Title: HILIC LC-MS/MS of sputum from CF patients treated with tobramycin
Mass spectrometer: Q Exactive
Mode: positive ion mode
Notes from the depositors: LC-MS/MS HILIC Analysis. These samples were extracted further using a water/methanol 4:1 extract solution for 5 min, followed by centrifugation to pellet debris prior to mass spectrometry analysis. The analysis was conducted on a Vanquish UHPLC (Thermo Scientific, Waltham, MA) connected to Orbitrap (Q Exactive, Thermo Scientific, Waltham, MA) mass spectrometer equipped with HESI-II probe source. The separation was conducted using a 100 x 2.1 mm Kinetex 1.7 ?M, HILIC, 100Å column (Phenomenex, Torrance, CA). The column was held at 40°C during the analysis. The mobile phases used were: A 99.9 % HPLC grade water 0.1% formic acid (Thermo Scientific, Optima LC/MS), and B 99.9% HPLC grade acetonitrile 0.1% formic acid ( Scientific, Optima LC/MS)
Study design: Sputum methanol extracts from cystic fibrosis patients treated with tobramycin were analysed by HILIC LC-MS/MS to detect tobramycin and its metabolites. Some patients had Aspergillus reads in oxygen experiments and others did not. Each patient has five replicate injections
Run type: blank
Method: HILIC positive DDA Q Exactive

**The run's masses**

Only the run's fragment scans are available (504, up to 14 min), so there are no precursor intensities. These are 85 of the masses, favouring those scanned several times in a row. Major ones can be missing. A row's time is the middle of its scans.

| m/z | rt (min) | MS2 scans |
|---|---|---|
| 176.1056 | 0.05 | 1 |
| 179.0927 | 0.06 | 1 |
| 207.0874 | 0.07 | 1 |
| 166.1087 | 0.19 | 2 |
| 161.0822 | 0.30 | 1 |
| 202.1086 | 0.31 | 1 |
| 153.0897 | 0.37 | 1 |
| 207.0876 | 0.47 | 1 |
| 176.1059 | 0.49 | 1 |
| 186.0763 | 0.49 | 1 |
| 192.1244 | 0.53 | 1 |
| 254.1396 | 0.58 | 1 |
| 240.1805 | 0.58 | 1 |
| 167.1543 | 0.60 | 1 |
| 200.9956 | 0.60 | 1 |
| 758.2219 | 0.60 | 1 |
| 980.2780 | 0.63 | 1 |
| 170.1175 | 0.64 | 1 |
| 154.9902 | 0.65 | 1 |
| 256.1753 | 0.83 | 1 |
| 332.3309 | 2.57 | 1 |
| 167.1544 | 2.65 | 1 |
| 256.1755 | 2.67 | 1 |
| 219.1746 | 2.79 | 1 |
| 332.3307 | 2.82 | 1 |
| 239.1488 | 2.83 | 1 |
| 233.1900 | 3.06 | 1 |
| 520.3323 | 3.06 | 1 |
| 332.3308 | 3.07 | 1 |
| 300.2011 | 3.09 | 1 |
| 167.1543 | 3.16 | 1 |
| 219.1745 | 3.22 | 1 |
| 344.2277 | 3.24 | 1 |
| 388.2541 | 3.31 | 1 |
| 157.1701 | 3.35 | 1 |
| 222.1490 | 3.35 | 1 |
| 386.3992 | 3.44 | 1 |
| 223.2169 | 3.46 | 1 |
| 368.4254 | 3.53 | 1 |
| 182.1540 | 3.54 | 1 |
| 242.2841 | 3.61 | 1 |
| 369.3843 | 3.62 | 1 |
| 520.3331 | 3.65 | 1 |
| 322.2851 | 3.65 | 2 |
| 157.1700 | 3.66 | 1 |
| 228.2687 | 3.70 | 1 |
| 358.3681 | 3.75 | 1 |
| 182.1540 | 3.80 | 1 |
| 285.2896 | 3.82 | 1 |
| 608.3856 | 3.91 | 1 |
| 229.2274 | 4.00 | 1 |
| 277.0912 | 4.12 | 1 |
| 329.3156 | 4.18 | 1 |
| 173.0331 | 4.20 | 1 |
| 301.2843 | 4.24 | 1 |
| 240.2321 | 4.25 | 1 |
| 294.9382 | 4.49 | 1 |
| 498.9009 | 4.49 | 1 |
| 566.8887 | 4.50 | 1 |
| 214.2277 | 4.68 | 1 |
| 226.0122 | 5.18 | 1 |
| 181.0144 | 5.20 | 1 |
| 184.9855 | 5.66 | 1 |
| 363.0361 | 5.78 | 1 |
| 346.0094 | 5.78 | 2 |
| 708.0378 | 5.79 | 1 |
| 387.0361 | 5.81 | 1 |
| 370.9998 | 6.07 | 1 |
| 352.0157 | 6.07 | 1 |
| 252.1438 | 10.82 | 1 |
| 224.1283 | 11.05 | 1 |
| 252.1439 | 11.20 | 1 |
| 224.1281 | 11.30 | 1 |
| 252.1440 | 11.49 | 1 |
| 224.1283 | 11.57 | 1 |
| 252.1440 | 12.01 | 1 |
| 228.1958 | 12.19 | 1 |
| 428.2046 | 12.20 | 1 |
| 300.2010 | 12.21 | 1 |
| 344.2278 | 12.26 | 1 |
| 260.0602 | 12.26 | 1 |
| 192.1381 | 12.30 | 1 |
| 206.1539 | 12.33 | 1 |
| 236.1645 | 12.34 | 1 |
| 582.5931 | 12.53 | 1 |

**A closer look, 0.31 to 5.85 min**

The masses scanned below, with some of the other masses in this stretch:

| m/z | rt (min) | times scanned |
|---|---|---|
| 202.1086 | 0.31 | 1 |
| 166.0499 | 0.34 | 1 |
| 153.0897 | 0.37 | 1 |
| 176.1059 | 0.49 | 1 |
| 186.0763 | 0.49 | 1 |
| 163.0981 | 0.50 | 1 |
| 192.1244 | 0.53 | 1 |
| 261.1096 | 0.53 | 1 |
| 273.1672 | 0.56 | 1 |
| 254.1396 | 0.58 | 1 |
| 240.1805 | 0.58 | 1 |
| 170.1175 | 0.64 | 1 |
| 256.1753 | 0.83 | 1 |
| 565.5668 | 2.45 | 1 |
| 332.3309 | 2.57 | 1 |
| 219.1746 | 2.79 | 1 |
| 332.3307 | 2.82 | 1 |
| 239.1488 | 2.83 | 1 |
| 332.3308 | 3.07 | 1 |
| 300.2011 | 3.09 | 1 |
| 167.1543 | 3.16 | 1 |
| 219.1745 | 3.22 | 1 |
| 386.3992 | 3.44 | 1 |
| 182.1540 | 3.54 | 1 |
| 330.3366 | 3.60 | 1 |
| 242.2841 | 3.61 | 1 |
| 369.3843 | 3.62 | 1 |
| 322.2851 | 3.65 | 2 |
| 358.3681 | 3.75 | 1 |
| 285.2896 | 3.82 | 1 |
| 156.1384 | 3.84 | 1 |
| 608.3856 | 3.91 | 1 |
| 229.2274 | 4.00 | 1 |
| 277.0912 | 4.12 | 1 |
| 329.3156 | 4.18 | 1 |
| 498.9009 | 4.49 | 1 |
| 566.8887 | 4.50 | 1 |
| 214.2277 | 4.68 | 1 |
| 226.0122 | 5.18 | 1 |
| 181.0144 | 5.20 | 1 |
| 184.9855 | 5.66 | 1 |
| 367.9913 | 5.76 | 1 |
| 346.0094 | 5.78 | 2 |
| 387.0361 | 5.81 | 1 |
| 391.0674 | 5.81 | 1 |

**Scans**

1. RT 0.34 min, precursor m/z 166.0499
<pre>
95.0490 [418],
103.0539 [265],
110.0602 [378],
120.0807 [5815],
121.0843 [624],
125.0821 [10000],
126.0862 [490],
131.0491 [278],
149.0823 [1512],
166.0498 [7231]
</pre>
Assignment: Best ion formula, uncertain: C8H8NO3+. Some main peaks are unassigned, so the spectrum may be mixed.

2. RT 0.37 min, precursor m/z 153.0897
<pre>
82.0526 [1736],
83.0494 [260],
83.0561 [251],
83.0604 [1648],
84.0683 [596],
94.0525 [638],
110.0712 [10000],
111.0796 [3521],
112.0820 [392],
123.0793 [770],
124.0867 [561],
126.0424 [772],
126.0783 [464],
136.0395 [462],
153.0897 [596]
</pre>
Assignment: Mass differences fit C2H2O to 111.0796. Fragments with one fitting formula: 124.0867 C6H10N3+, 110.0712 C5H8N3+, 83.0604 C4H7N2+.

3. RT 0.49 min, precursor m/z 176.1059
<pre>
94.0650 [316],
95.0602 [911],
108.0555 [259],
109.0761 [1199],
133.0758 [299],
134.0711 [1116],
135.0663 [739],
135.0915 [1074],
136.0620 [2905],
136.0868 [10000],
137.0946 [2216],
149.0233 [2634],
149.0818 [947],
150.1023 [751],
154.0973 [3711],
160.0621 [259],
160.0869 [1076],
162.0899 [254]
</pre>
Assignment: Fragments with one fitting formula: 160.0869 C9H10N3+, 136.0868 C7H10N3+, 135.0915 C8H11N2+, 135.0663 C6H7N4+, 134.0711 C7H8N3+, 109.0761 C6H9N2+.

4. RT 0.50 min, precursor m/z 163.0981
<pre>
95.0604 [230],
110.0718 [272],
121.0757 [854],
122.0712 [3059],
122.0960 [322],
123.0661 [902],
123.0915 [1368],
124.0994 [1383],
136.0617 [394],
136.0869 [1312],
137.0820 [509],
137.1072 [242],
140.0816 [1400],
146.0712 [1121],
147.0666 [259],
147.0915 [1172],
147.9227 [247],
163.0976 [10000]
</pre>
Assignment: The ion is C8H11N4+. (p = 1.00).
Peak formulas, by exact mass: 163.0976 = C8H11N4+ (precursor); 147.0666 = C7H7N4+ (CH4 lost); 146.0712 = C8H8N3+ (NH3 lost); 137.0820 = C6H9N4+ (C2H2 lost); 136.0869 = C7H10N3+ (HCN lost); 123.0915 = C7H11N2+ (CN2 lost); 123.0661 = C5H7N4+ (C3H4 lost); 122.0712 = C6H8N3+ (C2H3N lost); 121.0757 = C7H9N2+ (CH2N2 lost); 110.0718 = C5H8N3+ (C3H3N lost); 95.0604 = C5H7N2+ (C3H4N2 lost)

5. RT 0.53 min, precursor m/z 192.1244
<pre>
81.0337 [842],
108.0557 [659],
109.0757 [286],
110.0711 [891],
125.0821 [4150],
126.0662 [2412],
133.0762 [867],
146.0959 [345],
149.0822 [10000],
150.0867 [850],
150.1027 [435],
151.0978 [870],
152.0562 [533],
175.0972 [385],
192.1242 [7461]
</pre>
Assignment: The ion is C9H14N5+. (p = 1.00).
Peak formulas, by exact mass: 192.1242 = C9H14N5+ (precursor); 151.0978 = C7H11N4+ (C2H3N lost); 150.1027 = C8H12N3+ (CH2N2 lost); 149.0822 = C7H9N4+ (C2H5N lost); 133.0762 = C8H9N2+ (CH5N3 lost); 125.0821 = C5H9N4+ (C4H5N lost); 110.0711 = C5H8N3+ (C4H6N2 lost); 108.0557 = C5H6N3+ (C4H8N2 lost)

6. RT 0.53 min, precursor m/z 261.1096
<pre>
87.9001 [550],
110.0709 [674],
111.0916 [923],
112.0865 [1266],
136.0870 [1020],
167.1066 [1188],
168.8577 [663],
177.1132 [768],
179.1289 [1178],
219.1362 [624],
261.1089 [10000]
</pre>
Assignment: Best ion formula, uncertain: C10H22KO5+. Another ion of the same compound would help confirm this.

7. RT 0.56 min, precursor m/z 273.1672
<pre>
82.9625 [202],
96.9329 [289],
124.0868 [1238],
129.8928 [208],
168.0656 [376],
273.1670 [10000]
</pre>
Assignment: Ion C12H26NaO5+, likely [M+Na]+ of C12H26O5; structure open. (p = 0.92) Likely class: Organooxygen compounds. Another ion of the same compound would help confirm this.

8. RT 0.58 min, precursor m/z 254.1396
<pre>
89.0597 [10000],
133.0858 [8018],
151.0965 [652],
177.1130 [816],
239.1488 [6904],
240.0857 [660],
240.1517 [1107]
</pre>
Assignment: Fragments with one fitting formula: 133.0858 C6H13O3+, 89.0597 C4H9O2+.

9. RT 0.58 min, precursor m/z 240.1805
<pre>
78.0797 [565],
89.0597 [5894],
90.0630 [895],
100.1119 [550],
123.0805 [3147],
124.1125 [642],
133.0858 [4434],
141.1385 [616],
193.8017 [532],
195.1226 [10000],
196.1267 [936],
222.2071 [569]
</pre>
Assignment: [M+NH4]+ of C10H22O5, probably 3,6,9,12-Tetraoxatetradecan-1-ol, CCOCCOCCOCCOCCO. (p = 0.71). Likely class: Organooxygen compounds.
Peak formulas, by exact mass: 195.1226 = C8H19O5+ (C2H7N lost); 123.0805 = C8H11O+; 89.0597 = C4H9O2+
Possible structures for C10H22O5 [M+NH4]+ (probability): 3,6,9,12-Tetraoxatetradecan-1-ol, CCOCCOCCOCCOCCO (0.71); not listed (0.29)

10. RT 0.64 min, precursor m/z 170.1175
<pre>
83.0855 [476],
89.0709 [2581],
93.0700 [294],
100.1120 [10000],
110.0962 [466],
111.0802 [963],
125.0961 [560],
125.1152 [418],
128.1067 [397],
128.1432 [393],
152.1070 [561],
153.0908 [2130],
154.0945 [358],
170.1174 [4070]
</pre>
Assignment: Ion C9H16NO2+, likely [M+H]+ of C9H15NO2; structure open. (p = 0.85).
Peak formulas, by exact mass: 170.1174 = C9H16NO2+ (precursor); 153.0908 = C9H13O2+ (NH3 lost); 152.1070 = C9H14NO+ (H2O lost); 125.0961 = C8H13O+ (CH3NO lost); 111.0802 = C7H11O+ (C2H5NO lost); 110.0962 = C7H12N+ (C2H4O2 lost); 100.1120 = C6H14N+ (C3H2O2 lost); 83.0855 = C6H11+ (C3H5NO2 lost)

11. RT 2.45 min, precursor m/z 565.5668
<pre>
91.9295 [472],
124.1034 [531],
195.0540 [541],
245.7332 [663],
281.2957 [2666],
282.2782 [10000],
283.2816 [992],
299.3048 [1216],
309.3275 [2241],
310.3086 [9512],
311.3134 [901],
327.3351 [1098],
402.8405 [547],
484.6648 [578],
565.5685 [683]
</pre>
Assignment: Best ion formula, uncertain: C36H73N2O2+. The call may need more than this one scan. (p = 0.83).
Peak formulas, by exact mass: 565.5685 = C36H73N2O2+ (precursor); 309.3275 = C20H41N2+; 299.3048 = C18H39N2O+; 282.2782 = C18H36NO+; 281.2957 = C18H37N2+
Possible structures for C36H72N2O2 [M+H]+ (probability): N-[2-(hexadecanoylamino)ethyl]octadecanamide, CCCCCCCCCCCCCCCCCC(=O)NCCNC(=O)CCCCCCCCCCCCCCC (0.11); CCCCCCCCCCCCCCCC(=O)NCCN(CC)C(=O)CCCCCCCCCCCCCCC (in silico) (0.05); not listed (0.84)

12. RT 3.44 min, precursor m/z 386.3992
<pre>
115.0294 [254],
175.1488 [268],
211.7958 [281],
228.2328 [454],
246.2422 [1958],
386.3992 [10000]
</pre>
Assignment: The ion is C24H52NO2+. (p = 0.98).
Peak formulas, by exact mass: 386.3992 = C24H52NO2+ (precursor); 246.2422 = C14H32NO2+; 228.2328 = C14H30NO+
Possible structures for C24H52NO2 [M]+ (probability): didecyl-(2,3-dihydroxypropyl)-methylazanium, CCCCCCCCCC[N+](C)(CCCCCCCCCC)CC(O)CO (0.26); bis(2-hydroxyethyl)-bis(8-methylnonyl)azanium, CC(C)CCCCCCC[N+](CCO)(CCO)CCCCCCCC(C)C (0.04); not listed (0.70)

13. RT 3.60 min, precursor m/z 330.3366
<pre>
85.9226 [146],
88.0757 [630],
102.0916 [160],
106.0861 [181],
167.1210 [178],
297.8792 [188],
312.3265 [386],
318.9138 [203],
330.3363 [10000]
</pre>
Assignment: The ion is C20H44NO2+. (p = 1.00).
Peak formulas, by exact mass: 330.3363 = C20H44NO2+ (precursor); 312.3265 = C20H42NO+ (H2O lost)

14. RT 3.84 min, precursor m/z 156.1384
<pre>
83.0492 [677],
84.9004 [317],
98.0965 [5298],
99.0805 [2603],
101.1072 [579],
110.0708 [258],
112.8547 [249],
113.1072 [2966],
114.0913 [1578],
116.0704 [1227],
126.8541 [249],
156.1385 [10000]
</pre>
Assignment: Ion C9H18NO+, likely [M+H]+ of C9H17NO; structure open. (p = 0.95).
Peak formulas, by exact mass: 156.1385 = C9H18NO+ (precursor); 114.0913 = C6H12NO+ (C3H6 lost); 99.0805 = C6H11O+ (C3H7N lost); 98.0965 = C6H12N+ (C3H6O lost); 83.0492 = C5H7O+ (C4H11N lost)

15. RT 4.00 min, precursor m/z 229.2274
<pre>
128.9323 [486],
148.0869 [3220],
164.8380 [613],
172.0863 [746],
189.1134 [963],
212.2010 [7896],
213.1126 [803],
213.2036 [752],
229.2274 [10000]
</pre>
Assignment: Ion C13H29N2O+, likely [M+H]+ of C13H28N2O; structure open. (p = 0.92).
Peak formulas, by exact mass: 229.2274 = C13H29N2O+ (precursor); 212.2010 = C13H26NO+ (NH3 lost)
Possible structures for C13H28N2O [M+H]+ (probability): N-(3-aminopropyl)decanamide, CCCCCCCCCC(=O)NCCCN (0.12); N-(2-aminoethyl)undecanamide, CCCCCCCCCCC(=O)NCCN (0.06); CCCCCCCNC(=O)CCCCCN (in silico) (0.03); not listed (0.79)

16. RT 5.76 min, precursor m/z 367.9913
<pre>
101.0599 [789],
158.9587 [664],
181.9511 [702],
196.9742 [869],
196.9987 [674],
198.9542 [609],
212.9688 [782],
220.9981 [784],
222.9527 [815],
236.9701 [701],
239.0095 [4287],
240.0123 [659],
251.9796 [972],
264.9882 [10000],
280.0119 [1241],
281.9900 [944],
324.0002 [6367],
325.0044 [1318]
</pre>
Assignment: Reads as metal adduct ion. (p = 0.78)

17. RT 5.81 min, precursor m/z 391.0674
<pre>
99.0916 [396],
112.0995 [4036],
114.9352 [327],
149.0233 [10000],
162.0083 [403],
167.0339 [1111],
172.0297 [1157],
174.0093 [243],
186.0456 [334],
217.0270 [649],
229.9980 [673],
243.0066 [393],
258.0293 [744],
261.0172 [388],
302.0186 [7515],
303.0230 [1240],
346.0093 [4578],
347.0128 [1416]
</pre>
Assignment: Mass differences fit C2H7N to 346.0093.

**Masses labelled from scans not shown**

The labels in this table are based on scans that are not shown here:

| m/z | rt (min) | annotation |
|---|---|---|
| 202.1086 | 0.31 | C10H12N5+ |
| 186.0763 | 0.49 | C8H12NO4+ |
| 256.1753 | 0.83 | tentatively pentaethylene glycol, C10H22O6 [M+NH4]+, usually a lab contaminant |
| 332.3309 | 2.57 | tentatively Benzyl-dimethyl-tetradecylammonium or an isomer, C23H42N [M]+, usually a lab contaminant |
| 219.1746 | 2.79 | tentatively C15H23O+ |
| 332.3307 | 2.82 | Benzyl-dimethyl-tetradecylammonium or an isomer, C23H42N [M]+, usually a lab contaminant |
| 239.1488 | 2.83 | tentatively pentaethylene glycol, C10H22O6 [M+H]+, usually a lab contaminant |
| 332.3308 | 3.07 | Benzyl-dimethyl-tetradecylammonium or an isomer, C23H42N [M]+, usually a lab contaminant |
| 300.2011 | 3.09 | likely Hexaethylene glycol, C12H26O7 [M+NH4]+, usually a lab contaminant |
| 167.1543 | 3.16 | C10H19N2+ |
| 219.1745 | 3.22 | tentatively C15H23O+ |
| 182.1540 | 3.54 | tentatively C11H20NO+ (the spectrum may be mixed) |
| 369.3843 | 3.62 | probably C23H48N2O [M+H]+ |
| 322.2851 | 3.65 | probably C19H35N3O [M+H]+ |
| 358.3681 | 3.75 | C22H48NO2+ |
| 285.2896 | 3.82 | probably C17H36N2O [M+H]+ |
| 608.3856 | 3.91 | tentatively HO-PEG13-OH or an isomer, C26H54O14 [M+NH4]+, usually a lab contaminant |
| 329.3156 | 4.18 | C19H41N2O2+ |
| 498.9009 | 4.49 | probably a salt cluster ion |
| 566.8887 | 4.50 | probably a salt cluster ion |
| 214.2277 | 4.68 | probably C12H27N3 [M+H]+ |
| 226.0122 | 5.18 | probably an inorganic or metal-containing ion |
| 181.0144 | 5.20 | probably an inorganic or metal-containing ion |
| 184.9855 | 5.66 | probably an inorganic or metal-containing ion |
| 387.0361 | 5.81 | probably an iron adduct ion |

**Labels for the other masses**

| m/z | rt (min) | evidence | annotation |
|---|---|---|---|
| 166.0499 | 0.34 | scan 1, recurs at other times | tentatively C8H8NO3+ (the spectrum may be mixed) (perhaps background, or a peak's tail) |
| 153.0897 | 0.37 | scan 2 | unlabelled |
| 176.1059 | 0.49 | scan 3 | unlabelled |
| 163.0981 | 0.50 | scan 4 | C8H11N4+ |
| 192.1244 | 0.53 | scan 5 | C9H14N5+ |
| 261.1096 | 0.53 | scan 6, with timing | probably [M+K]+ of the molecule that gives 240.1805 (likely 3,6,9,12-Tetraoxatetradecan-1-ol), usually a lab contaminant |
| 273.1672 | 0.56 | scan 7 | probably C12H26O5 [M+Na]+ |
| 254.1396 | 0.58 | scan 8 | unlabelled |
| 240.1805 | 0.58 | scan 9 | likely 3,6,9,12-Tetraoxatetradecan-1-ol, C10H22O5 [M+NH4]+, usually a lab contaminant |
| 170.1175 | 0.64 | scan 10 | probably C9H15NO2 [M+H]+ |
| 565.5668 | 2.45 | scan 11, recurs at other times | tentatively C36H73N2O2+ (perhaps background, or a peak's tail) |
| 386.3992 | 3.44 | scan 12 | C24H52NO2+ |
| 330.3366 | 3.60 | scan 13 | C20H44NO2+ |
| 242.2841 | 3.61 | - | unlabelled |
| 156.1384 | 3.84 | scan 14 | probably C9H17NO [M+H]+ |
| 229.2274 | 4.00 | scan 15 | probably C13H28N2O [M+H]+ |
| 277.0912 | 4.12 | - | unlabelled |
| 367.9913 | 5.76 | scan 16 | probably a metal adduct ion |
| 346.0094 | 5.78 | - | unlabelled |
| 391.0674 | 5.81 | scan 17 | unlabelled |

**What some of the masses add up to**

- At 0.58 min, 2 masses probably come from one molecule, likely 3,6,9,12-Tetraoxatetradecan-1-ol (C10H22O5), usually a lab contaminant: 240.1805 [M+NH4]+ and 261.1096 [M+K]+.